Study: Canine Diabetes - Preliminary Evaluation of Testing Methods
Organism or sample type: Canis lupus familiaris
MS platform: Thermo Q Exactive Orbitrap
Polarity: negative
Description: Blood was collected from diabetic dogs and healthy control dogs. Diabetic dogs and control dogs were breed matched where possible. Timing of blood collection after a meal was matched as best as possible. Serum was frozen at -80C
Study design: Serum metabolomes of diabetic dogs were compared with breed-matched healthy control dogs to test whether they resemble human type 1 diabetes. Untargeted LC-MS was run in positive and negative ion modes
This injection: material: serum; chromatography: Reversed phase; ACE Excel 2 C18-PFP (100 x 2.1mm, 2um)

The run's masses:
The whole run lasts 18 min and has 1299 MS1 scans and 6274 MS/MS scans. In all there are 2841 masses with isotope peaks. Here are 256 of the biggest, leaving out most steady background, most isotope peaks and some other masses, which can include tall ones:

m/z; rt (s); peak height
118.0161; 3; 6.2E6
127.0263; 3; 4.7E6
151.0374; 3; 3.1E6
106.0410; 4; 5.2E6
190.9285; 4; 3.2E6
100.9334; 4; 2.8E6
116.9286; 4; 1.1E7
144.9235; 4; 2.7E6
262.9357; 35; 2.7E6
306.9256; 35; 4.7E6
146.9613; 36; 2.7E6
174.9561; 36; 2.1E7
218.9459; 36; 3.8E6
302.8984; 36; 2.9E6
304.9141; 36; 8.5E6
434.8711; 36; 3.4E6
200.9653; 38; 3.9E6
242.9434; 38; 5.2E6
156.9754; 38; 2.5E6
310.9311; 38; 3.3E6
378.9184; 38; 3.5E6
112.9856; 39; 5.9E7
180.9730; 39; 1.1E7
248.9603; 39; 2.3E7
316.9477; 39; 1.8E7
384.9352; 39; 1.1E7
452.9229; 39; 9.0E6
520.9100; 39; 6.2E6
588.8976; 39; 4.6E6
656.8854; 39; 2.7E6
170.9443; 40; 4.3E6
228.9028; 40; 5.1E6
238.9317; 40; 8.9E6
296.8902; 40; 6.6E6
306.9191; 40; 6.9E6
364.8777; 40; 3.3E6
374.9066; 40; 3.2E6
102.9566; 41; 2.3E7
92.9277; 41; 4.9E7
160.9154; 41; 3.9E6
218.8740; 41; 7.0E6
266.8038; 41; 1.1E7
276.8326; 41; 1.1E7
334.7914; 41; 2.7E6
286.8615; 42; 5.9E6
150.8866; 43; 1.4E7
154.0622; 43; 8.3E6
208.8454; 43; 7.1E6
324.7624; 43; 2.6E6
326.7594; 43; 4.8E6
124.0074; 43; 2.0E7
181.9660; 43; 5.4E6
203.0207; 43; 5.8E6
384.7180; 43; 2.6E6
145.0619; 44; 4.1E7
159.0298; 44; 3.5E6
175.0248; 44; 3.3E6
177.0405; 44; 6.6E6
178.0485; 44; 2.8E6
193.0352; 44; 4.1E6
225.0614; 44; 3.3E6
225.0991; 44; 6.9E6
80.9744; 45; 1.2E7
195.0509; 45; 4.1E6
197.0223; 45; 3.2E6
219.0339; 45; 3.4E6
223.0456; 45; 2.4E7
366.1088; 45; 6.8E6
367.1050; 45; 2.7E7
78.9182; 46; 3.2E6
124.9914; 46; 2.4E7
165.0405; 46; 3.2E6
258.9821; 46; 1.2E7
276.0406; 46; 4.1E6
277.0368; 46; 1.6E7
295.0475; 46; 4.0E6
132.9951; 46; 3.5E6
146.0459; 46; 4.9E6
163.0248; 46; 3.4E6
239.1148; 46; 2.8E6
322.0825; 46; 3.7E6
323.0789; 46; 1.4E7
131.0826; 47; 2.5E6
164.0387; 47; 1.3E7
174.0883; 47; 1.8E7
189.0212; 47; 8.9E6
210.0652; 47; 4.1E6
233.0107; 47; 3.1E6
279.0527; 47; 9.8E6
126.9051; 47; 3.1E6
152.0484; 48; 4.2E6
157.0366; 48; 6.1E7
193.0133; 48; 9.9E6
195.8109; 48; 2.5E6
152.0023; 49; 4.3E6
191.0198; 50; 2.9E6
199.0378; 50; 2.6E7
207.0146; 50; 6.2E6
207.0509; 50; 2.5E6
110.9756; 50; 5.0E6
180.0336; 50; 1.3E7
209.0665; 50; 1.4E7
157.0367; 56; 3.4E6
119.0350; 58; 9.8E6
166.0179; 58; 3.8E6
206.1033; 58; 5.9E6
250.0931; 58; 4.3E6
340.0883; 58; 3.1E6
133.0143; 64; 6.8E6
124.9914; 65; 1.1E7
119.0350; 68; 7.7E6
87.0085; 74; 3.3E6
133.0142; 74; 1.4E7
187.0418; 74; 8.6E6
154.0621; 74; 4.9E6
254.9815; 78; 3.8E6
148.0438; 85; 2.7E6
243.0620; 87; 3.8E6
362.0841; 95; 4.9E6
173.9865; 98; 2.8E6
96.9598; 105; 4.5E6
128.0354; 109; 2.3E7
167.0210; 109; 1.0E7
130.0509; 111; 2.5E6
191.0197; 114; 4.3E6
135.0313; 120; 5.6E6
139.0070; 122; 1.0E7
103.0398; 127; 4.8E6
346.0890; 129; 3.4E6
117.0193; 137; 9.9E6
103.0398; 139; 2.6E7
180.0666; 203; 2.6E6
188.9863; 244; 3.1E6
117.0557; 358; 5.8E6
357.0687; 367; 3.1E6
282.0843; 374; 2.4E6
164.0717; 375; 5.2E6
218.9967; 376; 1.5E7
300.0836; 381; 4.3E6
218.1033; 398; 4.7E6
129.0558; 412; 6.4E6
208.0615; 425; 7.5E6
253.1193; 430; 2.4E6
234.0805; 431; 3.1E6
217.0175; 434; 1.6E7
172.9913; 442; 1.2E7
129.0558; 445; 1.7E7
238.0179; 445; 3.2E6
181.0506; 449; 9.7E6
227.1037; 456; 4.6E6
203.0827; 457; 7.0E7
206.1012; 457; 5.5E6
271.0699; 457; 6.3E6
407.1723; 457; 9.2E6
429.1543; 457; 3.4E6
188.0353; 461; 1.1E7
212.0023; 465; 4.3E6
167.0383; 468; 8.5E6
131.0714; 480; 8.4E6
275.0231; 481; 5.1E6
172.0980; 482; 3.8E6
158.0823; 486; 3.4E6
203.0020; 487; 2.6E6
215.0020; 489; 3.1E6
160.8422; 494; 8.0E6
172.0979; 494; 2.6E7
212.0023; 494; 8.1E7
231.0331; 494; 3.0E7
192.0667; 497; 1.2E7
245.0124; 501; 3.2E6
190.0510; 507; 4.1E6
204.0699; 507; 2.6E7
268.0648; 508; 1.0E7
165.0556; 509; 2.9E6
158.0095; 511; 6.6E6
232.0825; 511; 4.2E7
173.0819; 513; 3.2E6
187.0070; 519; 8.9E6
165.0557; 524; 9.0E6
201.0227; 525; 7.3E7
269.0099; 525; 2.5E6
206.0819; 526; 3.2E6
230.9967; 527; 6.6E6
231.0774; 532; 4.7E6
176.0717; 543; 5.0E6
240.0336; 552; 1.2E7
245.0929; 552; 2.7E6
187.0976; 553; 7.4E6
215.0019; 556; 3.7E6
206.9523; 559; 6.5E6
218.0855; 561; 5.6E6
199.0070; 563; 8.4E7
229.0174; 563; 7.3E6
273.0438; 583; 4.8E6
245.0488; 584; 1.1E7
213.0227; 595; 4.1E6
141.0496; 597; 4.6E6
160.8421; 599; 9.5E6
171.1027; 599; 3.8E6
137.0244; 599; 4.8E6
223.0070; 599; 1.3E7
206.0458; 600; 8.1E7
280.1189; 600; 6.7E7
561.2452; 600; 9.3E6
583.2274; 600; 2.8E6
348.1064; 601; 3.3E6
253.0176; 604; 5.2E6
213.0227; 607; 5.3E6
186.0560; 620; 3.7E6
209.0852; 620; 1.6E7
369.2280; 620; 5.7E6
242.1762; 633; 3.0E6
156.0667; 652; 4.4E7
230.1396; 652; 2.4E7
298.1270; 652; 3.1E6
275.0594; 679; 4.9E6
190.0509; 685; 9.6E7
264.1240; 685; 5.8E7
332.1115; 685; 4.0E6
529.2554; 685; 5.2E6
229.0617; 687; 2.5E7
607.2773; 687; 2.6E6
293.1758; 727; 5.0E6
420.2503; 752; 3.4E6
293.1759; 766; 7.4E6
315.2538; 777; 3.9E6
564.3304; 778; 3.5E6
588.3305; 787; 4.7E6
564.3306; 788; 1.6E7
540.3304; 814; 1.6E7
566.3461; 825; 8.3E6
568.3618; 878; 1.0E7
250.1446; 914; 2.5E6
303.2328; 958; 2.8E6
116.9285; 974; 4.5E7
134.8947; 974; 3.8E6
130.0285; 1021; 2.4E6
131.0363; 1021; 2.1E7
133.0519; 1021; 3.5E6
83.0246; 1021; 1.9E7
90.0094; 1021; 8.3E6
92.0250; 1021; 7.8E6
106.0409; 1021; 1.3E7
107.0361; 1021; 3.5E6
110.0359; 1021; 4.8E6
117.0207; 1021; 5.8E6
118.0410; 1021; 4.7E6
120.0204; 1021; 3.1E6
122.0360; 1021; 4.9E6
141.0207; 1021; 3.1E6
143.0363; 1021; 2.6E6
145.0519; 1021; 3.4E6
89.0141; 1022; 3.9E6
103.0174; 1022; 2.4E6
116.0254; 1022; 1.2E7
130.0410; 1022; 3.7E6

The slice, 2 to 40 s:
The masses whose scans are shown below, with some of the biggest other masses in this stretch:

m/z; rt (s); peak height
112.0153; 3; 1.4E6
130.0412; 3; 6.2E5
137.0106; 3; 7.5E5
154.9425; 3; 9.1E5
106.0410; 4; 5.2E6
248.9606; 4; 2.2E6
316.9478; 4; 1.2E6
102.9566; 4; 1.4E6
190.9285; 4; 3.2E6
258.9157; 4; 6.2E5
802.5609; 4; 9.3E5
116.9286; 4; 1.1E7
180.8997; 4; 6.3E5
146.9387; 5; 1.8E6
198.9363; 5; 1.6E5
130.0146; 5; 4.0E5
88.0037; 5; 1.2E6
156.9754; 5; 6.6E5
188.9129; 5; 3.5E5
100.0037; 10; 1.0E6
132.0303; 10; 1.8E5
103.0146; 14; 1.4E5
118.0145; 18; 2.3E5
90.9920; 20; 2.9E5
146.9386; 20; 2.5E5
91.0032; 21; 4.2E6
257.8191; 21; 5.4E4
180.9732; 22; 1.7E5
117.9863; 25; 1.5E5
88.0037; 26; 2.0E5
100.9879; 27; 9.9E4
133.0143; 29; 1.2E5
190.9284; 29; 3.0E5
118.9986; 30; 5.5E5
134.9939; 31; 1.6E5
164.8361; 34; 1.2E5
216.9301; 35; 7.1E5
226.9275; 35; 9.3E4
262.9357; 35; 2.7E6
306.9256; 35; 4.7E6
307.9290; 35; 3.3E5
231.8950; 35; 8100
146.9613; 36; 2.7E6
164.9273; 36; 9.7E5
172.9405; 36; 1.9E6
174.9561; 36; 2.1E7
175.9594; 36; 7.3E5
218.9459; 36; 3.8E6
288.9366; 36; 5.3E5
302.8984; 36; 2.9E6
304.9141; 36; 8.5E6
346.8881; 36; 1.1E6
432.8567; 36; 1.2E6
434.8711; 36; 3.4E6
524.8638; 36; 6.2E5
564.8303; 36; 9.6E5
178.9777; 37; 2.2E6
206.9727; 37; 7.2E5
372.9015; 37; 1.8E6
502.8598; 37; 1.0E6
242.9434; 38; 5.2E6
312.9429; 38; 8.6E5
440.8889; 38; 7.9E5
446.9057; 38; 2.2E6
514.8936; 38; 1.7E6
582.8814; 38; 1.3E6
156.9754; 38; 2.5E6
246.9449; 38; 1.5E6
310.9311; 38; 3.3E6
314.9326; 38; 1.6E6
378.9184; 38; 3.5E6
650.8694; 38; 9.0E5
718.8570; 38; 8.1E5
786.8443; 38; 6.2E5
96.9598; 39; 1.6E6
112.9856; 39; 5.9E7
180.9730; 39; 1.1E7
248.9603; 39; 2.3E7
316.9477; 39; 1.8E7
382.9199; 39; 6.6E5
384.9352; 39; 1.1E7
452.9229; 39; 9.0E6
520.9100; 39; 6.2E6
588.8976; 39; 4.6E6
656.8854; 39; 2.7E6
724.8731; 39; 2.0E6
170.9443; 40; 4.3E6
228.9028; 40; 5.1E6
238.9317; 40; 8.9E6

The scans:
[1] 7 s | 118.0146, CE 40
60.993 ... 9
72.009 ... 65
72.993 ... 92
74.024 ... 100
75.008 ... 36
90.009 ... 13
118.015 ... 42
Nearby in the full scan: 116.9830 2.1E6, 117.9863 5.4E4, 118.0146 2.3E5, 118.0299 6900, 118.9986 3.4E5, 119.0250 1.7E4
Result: Ion formula C3H4NO4-; adduct and structure open.
Peak assignments:
- 60.993 CHO3- (loss of C2H3NO)
- 72.009 C2H2NO2- (loss of CH2O2)
- 72.993 C2HO3- (loss of CH3NO)
- 74.024 C2H4NO2- (loss of CO2)
- 75.008 C2H3O3- (loss of HNCO)
- 118.015 precursor

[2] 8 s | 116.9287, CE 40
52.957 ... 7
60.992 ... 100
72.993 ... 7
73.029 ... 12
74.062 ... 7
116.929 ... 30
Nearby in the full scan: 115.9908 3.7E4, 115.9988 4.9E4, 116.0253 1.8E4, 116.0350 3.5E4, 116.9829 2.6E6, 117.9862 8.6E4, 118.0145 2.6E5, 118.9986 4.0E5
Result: Formula: undetermined. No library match. The spectrum may be mixed.

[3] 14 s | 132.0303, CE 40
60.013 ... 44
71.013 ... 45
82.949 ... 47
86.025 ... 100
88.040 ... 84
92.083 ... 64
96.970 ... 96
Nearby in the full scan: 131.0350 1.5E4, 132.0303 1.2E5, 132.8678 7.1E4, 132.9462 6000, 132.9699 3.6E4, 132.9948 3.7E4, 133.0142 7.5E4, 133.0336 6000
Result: Ion formula C4H6NO4-; adduct and structure open. Some main peaks are unassigned, so the spectrum may be mixed.

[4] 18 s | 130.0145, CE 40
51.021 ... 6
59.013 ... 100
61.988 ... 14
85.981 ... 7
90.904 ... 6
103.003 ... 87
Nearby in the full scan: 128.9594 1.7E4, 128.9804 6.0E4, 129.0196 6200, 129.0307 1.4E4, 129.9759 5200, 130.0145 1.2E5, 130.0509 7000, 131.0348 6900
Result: Ion formula C4H4NO4-; adduct and structure open.
Peak assignments:
- 59.013 C2H3O2- (loss of C2HNO2)
- 103.003 C3H3O4- (loss of HCN)

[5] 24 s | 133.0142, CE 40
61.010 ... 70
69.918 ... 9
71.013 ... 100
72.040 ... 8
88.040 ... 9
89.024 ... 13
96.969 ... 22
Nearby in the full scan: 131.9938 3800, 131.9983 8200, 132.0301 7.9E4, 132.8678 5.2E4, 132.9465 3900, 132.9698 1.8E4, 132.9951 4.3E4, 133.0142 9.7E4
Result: Ion formula C4H5O5-; adduct and structure open.
Peak assignments:
- 71.013 C3H3O2- (loss of CH2O3)
- 89.024 C3H5O3- (loss of CO2)

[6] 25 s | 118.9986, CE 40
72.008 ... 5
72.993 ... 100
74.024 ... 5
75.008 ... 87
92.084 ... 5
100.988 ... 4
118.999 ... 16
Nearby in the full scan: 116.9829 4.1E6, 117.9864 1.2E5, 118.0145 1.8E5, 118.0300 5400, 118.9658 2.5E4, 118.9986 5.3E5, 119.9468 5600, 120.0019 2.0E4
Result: Ion formula C3H3O5-; adduct and structure open.
Peak assignments:
- 72.993 C2HO3- (loss of CH2O2)
- 75.008 C2H3O3- (loss of CO2)
- 100.988 C3HO4- (loss of H2O)
- 118.999 precursor

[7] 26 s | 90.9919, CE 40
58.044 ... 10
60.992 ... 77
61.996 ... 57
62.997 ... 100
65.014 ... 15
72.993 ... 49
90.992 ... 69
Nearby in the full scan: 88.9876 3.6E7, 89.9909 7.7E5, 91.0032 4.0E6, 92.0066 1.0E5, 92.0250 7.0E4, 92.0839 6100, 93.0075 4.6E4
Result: Mass differences fit CO to 62.997. Formula: undetermined. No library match. The spectrum may be mixed.

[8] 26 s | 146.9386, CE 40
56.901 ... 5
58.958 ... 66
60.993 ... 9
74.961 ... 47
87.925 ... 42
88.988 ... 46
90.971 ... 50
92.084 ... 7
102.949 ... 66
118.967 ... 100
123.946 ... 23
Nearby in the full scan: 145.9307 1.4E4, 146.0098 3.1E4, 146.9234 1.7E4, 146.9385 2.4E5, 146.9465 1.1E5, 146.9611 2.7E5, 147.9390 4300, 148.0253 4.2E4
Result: Reads as inorganic or metal-containing ion. The spectrum may be mixed.

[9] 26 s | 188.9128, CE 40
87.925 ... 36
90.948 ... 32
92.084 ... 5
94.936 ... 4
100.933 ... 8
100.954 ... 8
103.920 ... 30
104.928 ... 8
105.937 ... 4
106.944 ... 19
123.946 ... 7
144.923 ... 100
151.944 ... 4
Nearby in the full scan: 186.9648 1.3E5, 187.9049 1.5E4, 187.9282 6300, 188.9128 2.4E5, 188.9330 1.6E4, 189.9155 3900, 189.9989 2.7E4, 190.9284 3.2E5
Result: Reads as inorganic or metal-containing ion.

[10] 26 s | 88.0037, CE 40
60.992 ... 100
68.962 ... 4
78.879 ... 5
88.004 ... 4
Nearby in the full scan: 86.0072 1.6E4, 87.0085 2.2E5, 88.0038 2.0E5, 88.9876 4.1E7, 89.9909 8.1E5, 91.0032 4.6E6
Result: Tentative composition C2H2NO3-.
Structure candidates for C2H3NO3 [M-H]-, most likely first:
- 0.41 Oxamic acid, NC(=O)C(=O)O
- 0.59 none of these
Peak assignments:
- 60.992 CHO3- (loss of HCN)
- 88.004 precursor

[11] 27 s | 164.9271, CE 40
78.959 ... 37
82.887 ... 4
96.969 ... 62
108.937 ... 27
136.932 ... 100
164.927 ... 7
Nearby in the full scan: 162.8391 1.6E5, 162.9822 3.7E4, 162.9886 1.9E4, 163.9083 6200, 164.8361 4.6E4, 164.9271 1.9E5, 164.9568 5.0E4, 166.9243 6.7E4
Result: Reads as inorganic or metal-containing ion.

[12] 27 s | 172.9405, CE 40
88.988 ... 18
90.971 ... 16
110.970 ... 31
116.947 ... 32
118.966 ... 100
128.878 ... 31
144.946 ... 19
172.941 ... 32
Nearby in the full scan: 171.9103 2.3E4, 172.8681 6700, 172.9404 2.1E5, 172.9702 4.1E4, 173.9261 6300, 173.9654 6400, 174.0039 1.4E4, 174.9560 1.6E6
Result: Reads as inorganic or metal-containing ion.

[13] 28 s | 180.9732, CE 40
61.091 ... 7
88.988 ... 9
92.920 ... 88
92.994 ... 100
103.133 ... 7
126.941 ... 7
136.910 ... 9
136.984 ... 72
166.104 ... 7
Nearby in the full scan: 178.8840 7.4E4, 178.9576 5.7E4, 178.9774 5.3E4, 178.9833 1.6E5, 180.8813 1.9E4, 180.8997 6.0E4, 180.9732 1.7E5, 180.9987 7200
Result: Reads as inorganic or metal-containing ion.

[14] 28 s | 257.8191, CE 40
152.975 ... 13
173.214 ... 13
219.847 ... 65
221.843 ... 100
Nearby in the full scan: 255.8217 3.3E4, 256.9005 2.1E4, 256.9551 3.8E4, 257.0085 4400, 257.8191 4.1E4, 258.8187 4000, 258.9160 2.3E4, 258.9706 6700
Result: Reads as inorganic or metal-containing ion.

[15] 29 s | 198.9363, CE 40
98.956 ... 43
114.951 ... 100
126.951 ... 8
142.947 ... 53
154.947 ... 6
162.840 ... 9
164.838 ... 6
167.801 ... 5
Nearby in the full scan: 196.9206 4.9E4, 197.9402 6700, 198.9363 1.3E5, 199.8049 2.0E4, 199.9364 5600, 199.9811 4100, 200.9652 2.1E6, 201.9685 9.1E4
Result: Reads as inorganic or metal-containing ion.

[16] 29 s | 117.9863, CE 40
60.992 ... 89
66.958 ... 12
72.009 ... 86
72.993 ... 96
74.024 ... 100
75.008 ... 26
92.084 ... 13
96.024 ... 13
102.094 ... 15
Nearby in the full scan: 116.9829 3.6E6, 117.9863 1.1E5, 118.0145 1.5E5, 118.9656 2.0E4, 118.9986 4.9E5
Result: Ion formula C3HO5-; adduct and structure open. The selected precursor is its M+1 isotope peak. The spectrum may be mixed.

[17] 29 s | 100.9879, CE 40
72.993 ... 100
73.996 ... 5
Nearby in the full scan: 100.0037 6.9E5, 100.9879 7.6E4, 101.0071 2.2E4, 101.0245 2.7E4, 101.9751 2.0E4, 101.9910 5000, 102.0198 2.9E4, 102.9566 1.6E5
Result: Likely formula C3H2O4 ([M-H]-, ion C3HO4-).
Structure candidates, most likely first:
- 0.13 4-hydroxyoxetane-2,3-dione, O=C1OC(O)C1=O as [M-H]-
- 0.09 2,3-Dioxopropanoic acid, O=CC(=O)C(=O)O as [M-H]-
- 0.06 2,5,6-trioxatricyclo[2.1.1.01,4]hexan-3-ol, OC1OC23OC12O3 as [M-H]-
- 0.04 formyl 2-oxoacetate, O=COC(=O)C=O as [M-H]-
- 0.03 Tartronic acid, O=C(O)C(O)C(=O)O as [M-H-H2O]-
- 0.65 none of these
Peak assignments:
- 72.993 C2HO3- (loss of CO)

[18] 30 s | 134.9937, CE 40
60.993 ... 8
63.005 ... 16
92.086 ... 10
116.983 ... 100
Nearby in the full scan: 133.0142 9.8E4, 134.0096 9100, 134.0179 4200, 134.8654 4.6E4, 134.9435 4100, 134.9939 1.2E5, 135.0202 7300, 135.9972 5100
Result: Tentative composition C3H3O6-.
Peak assignments:
- 60.993 CHO3- (loss of C2H2O3)
- 116.983 C3HO5- (loss of H2O)

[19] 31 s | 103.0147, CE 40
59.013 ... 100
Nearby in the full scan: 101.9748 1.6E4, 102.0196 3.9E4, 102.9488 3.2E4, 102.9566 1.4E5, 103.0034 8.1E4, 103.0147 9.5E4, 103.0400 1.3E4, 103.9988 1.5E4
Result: Tentative composition C2H3N2O3-. Another ion of the same compound would help confirm this. The spectrum may be mixed.

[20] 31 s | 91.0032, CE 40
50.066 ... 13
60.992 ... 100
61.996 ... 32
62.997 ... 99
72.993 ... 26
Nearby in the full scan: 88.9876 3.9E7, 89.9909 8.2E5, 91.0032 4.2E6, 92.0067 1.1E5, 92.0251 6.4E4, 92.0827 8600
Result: Mass differences fit H2O to 72.993, CH2O to 60.992. Formula: undetermined. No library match.

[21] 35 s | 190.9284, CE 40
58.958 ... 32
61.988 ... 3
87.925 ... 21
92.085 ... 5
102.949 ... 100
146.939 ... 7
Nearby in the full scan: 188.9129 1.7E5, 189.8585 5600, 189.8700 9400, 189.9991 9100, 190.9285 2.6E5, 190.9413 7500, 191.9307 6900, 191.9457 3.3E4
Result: Reads as inorganic or metal-containing ion.

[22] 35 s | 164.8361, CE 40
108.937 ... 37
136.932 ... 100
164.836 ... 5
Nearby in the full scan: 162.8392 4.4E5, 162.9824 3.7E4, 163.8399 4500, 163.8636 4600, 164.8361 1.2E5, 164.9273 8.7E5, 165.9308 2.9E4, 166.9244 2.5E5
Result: Reads as inorganic or metal-containing ion. The spectrum may be mixed.

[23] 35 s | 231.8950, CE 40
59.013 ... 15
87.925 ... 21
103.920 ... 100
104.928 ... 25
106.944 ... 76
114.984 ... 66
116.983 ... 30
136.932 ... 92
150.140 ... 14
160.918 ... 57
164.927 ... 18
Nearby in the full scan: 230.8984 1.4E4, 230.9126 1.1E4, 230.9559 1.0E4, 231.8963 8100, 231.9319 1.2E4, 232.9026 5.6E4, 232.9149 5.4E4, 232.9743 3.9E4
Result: Reads as inorganic or metal-containing ion. The spectrum may be mixed.

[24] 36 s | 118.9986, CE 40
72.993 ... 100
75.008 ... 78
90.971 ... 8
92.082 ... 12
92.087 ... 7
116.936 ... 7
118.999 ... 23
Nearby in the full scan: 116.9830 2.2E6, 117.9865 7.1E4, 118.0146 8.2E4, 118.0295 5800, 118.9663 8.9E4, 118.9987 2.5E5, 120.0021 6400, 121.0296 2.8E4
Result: Ion formula C3H3O5-; adduct and structure open.
Peak assignments:
- 72.993 C2HO3- (loss of CH2O2)
- 75.008 C2H3O3- (loss of CO2)
- 118.999 precursor

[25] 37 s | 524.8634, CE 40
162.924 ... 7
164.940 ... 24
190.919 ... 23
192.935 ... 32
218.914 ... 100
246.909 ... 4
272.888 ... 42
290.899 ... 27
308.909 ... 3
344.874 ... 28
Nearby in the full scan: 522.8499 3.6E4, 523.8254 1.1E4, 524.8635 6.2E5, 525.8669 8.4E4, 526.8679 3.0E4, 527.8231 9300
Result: Reads as inorganic or metal-containing ion.

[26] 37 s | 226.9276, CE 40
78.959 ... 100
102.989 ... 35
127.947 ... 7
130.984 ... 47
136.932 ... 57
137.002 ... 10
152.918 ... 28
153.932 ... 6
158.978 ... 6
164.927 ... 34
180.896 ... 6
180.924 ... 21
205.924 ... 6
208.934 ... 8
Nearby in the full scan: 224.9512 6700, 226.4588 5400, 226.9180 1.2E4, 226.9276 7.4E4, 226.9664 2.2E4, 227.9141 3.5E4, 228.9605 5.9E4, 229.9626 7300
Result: Reads as inorganic or metal-containing ion.

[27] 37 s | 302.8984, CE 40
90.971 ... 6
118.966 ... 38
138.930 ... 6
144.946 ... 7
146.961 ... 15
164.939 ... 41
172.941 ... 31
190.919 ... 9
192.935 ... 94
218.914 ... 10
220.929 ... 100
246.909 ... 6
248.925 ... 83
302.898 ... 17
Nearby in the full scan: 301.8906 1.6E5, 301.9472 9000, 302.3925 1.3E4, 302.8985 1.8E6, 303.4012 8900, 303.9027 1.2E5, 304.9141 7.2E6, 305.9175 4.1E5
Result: Reads as inorganic or metal-containing ion.

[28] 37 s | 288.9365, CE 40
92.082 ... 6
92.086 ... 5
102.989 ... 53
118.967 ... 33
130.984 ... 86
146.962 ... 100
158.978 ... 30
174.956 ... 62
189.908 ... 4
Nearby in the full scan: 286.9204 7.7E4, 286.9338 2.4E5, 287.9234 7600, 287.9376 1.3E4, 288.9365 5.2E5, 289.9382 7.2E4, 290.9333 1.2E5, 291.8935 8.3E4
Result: Reads as inorganic or metal-containing ion.

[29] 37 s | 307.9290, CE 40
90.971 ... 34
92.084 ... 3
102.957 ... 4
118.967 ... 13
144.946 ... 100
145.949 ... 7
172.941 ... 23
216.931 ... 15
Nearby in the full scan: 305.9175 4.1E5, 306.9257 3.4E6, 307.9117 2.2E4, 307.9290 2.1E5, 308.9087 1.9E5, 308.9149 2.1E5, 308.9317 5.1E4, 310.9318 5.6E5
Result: Reads as inorganic or metal-containing ion.

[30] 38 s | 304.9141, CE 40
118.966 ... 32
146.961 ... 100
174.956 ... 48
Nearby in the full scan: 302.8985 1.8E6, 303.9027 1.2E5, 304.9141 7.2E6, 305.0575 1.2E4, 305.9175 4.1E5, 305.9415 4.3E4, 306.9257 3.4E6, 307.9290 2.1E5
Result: Reads as inorganic or metal-containing ion.

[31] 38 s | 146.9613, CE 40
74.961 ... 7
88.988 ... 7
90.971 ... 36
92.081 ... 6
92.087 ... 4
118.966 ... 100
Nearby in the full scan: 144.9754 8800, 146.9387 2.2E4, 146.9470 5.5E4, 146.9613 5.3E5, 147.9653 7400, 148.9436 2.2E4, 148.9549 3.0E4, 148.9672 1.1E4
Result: Reads as inorganic or metal-containing ion.

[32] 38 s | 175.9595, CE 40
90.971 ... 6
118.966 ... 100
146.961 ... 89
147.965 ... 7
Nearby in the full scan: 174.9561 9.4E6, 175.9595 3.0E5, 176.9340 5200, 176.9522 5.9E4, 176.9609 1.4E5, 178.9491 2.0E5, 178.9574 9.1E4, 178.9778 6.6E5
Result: Reads as inorganic or metal-containing ion.

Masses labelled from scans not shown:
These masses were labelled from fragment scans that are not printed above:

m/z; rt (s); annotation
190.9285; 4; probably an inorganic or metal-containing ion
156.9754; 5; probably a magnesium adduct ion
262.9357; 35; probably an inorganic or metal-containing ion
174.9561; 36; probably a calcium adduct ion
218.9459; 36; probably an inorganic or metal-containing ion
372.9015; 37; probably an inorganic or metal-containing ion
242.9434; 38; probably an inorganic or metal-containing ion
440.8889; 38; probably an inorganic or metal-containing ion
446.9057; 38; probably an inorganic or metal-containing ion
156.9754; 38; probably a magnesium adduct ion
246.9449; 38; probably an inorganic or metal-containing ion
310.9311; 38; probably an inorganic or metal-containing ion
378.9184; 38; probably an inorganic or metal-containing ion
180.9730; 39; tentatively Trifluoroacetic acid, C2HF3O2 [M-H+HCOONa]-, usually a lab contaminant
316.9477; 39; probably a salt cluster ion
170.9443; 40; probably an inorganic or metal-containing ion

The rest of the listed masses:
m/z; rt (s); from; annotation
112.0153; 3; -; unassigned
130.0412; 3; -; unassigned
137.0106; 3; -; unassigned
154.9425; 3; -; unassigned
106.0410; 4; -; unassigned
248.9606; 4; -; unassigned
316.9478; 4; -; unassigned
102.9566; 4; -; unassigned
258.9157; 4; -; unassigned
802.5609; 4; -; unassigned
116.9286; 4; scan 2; unassigned
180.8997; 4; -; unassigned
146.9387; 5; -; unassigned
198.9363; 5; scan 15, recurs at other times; probably an inorganic or metal-containing ion (perhaps background, or a peak's tail)
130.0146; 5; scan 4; C4H4NO4-
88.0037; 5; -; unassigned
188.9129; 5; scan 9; probably an inorganic or metal-containing ion
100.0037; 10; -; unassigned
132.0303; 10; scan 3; probably C4H6NO4- (the spectrum may be mixed)
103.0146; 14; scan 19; tentatively C2H3N2O3- (the spectrum may be mixed)
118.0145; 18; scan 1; C3H4NO4-
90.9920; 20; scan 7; unassigned
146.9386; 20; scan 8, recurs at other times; probably an inorganic or metal-containing ion (perhaps background, or a peak's tail)
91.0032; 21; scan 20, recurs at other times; unassigned (perhaps background, or a peak's tail)
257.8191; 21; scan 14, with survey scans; probably an isotope peak of 255.8220
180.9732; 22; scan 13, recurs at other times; probably an inorganic or metal-containing ion (perhaps background, or a peak's tail)
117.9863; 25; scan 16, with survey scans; probably an isotope peak of 116.9829
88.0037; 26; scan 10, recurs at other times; tentatively C2H2NO3- (perhaps background, or a peak's tail)
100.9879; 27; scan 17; probably C3H2O4 [M-H]-
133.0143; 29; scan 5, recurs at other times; C4H5O5- (perhaps background, or a peak's tail)
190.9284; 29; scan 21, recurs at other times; probably an inorganic or metal-containing ion (perhaps background, or a peak's tail)
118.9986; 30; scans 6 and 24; C3H3O5-
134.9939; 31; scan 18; tentatively C3H3O6-
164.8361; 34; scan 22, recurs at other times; probably an inorganic or metal-containing ion (perhaps background, or a peak's tail)
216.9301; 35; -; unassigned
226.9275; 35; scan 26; probably an inorganic or metal-containing ion
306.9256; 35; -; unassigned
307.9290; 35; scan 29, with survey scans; probably an isotope peak of 306.9256
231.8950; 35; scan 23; probably an inorganic or metal-containing ion
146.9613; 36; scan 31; probably an inorganic or metal-containing ion
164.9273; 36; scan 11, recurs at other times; probably an inorganic or metal-containing ion (perhaps background, or a peak's tail)
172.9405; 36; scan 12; probably an inorganic or metal-containing ion
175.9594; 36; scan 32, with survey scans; probably an isotope peak of 174.9561
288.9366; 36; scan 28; probably an inorganic or metal-containing ion
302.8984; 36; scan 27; probably an inorganic or metal-containing ion
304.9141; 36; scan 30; probably an inorganic or metal-containing ion
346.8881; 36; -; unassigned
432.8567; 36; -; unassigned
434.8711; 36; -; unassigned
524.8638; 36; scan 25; probably an inorganic or metal-containing ion
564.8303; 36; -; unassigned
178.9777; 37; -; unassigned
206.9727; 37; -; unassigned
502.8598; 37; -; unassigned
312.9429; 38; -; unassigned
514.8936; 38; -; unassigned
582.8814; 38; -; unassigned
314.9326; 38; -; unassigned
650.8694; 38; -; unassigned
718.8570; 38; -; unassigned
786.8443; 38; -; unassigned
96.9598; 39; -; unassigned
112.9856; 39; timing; probably [M-H]- of the molecule that gives 180.9730 (tentatively Trifluoroacetic acid), usually a lab contaminant
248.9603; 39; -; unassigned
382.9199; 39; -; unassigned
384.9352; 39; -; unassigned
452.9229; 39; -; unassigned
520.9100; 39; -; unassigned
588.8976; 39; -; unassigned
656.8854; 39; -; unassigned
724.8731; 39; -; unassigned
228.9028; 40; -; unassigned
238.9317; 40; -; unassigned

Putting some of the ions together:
- At 39 s, 2 masses probably come from one molecule, tentatively Trifluoroacetic acid (C2HF3O2), usually a lab contaminant: 180.9730 [M-H+HCOONa]- and 112.9856 [M-H]-.